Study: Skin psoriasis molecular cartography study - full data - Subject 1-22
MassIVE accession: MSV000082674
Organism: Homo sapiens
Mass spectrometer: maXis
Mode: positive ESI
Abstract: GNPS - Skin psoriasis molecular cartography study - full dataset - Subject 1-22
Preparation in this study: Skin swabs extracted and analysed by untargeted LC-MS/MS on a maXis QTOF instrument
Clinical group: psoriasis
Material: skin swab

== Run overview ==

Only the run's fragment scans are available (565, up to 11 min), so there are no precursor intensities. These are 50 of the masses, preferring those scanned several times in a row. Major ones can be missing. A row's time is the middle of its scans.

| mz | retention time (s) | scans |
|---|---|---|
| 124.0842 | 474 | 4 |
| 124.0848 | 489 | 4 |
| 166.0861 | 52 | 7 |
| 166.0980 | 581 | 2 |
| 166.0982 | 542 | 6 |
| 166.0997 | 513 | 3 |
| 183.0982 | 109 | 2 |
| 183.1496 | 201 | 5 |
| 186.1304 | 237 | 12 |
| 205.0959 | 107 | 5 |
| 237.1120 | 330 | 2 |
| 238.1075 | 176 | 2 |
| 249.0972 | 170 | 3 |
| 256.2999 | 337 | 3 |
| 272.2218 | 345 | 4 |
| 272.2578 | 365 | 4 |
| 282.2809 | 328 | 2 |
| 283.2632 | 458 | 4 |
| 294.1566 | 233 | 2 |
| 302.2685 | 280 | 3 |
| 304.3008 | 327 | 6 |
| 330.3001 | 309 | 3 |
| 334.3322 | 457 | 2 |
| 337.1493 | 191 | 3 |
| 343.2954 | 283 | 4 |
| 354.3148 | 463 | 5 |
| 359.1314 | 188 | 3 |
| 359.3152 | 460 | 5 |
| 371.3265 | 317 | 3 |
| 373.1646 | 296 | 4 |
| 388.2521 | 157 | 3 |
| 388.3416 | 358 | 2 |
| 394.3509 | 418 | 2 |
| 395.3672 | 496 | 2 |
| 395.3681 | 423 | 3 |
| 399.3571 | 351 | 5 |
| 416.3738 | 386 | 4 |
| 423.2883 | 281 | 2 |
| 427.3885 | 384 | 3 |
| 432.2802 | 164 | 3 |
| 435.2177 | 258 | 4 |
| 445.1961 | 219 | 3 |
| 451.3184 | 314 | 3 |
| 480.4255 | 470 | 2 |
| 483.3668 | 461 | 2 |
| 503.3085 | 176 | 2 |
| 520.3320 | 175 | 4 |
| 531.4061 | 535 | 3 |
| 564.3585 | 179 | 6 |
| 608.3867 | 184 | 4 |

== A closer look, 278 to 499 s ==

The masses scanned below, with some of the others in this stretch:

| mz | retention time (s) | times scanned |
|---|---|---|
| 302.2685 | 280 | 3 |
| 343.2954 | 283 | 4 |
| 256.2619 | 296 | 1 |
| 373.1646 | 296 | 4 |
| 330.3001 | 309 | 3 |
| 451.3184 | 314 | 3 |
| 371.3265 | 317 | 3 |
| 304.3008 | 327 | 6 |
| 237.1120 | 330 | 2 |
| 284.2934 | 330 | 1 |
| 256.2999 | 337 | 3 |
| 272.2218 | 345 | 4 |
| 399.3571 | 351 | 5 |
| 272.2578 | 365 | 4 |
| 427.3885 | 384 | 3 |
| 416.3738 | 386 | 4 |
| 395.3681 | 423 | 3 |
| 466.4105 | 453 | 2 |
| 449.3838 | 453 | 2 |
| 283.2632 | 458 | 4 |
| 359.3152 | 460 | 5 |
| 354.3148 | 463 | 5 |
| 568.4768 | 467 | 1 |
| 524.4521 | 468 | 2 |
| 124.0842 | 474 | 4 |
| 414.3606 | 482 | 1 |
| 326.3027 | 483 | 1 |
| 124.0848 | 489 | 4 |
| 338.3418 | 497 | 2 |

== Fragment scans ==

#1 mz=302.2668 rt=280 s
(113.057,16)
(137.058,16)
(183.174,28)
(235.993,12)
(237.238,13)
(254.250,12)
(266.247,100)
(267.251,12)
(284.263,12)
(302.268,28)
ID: Ion formula probably C17H36NO3+. A better scan would help confirm this. Estimated probability 0.90.
Annotated peaks:
- m/z 302.268 precursor
- m/z 266.247 C17H32NO+ (loss of 2 H2O)
- m/z 183.174 C12H23O+
Chance of each structure for C17H35NO3 [M+H]+:
- 2-(1-hydroxytridecyl)pyrrolidine-3,4-diol, CCCCCCCCCCCCC(O)C1NCC(O)C1O: 0.08
- 2-dodecyl-5-(hydroxymethyl)pyrrolidine-3,4-diol, CCCCCCCCCCCCC1NC(CO)C(O)C1O: 0.05
- something else: 0.87

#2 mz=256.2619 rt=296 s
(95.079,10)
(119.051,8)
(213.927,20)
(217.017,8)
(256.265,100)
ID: Ion formula probably C16H34NO+.

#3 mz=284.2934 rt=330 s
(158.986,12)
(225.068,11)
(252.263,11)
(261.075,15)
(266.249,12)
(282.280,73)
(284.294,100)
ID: The ion is C18H38NO+.

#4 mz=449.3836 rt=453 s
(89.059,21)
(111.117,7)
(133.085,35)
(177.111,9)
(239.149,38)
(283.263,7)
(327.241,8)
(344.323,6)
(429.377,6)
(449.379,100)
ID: Ion C25H53O6+, likely [M+H]+ of C25H52O6; structure open. Estimated probability 0.96. Class: Organooxygen compounds.
Annotated peaks:
- m/z 449.379 precursor
- m/z 239.149 C10H23O6+
- m/z 111.117 C8H15+
Chance of each structure for C25H52O6 [M+H]+:
- CCCCCCCCCCCCCCCOCCOCCOCCOCCOCCO: 0.38
- CCCCCCCCCCOCCOCCOCCOCCOCCOCCCCC: 0.07
- CCCCCCCCOCCOCCOCCOCCOCCOCCCCCCC: 0.06
- something else: 0.49

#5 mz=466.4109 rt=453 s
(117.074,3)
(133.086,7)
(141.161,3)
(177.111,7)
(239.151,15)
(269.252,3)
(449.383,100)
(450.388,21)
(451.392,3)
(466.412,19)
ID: Elutes with scan 4, and the two masses fit one molecule, C25H52O6, as [M+H]+ there and [M+NH4]+ here. [M+NH4]+ of C25H52O6; a weak lead is CCCCCCCCCCCCCCCOCCOCCOCCOCCOCCO or something close to it. Estimated probability 0.57. Class: Organooxygen compounds.
Annotated peaks:
- m/z 466.412 precursor
- m/z 449.383 C25H53O6+ (loss of NH3)

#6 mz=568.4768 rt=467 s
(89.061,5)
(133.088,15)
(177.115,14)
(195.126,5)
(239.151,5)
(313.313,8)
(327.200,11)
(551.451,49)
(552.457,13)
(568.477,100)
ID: The ion is C30H66NO8+. Estimated probability 0.98. Class: Organooxygen compounds.
Annotated peaks:
- m/z 568.477 precursor
- m/z 551.451 C30H63O8+ (loss of NH3)
- m/z 327.200 C14H31O8+
- m/z 239.151 C13H21NO3+•
- m/z 177.115 C11H15NO+•

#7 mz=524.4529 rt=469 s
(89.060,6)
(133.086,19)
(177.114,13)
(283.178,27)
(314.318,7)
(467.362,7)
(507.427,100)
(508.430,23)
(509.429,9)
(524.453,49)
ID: Ion C28H62NO7+, likely [M+NH4]+ of C28H58O7; structure open. Estimated probability 0.95. Class: Organooxygen compounds.
Annotated peaks:
- m/z 524.453 precursor
- m/z 507.427 C28H59O7+ (loss of NH3)
Chance of each structure for C28H58O7 [M+NH4]+:
- CCCCCCCCCCCCCCCCOCCOCCOCCOCCOCCOCCO: 0.52
- something else: 0.48

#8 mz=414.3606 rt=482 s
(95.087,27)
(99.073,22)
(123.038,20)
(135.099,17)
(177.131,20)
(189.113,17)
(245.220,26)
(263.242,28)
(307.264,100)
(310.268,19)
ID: Ion formula probably C24H48NO4+. A better scan would help confirm this. Some main peaks are unassigned, so the spectrum may be mixed.

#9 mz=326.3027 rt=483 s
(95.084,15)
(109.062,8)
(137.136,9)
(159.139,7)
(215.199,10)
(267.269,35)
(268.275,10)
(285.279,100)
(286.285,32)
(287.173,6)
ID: The ion is C20H40NO2+. Estimated probability 0.95.
Annotated peaks:
- m/z 285.279 C18H37O2+ (loss of C2H3N)
- m/z 267.269 C18H35O+ (loss of C2H5NO)
- m/z 215.199 C13H27O2+
- m/z 159.139 C9H19O2+

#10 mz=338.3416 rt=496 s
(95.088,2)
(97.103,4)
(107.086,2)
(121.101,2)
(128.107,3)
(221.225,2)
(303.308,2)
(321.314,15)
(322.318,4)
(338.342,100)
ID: Ion C22H44NO+, likely [M+H]+ of C22H43NO; structure open. Estimated probability 0.94. Class: Fatty Acyls.
Annotated peaks:
- m/z 338.342 precursor
- m/z 321.314 C22H41O+ (loss of NH3)
- m/z 221.225 C16H29+
- m/z 128.107 C7H14NO+
- m/z 121.101 C9H13+
- m/z 107.086 C8H11+

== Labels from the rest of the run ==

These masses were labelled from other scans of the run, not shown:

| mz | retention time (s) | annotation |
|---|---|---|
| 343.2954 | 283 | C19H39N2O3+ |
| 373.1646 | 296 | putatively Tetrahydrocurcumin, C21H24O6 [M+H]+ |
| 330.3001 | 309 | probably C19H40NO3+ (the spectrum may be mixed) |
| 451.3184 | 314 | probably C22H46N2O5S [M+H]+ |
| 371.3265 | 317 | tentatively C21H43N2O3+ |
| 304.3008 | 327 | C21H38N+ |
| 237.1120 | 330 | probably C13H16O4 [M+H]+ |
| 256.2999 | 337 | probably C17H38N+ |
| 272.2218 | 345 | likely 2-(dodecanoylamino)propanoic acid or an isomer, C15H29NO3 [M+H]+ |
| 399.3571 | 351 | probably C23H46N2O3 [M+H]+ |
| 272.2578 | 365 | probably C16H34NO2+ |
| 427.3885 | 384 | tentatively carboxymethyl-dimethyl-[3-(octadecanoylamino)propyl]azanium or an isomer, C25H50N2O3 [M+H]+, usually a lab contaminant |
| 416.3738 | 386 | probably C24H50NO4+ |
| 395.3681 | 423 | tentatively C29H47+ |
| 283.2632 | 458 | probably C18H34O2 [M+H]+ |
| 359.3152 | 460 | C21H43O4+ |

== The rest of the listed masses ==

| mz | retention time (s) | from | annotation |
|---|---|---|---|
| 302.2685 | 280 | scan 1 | tentatively C17H36NO3+ |
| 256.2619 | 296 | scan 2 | tentatively C16H34NO+ |
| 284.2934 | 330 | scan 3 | probably C18H38NO+ |
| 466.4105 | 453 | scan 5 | tentatively CCCCCCCCCCCCCCCOCCOCCOCCOCCOCCO or an isomer, C25H52O6 [M+NH4]+, usually a lab contaminant |
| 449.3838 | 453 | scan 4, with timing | probably [M+H]+ of the molecule that gives 466.4105 (tentatively CCCCCCCCCCCCCCCOCCOCCOCCOCCOCCO or an isomer), usually a lab contaminant |
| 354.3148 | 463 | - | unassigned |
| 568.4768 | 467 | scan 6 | C30H66NO8+, in a PEG-type series, so probably a contaminant |
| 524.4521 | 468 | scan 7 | probably C28H58O7 [M+NH4]+, in a PEG-type series, so probably a contaminant |
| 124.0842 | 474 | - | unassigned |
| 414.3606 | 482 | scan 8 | tentatively C24H48NO4+ (the spectrum may be mixed) |
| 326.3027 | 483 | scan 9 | C20H40NO2+ |
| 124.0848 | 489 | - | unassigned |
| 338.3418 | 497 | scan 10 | probably C22H43NO [M+H]+ |

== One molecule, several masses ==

- At 453 s, 2 masses probably come from one molecule, tentatively CCCCCCCCCCCCCCCOCCOCCOCCOCCOCCO or an isomer (C25H52O6), usually a lab contaminant: 466.4105 [M+NH4]+ and 449.3838 [M+H]+.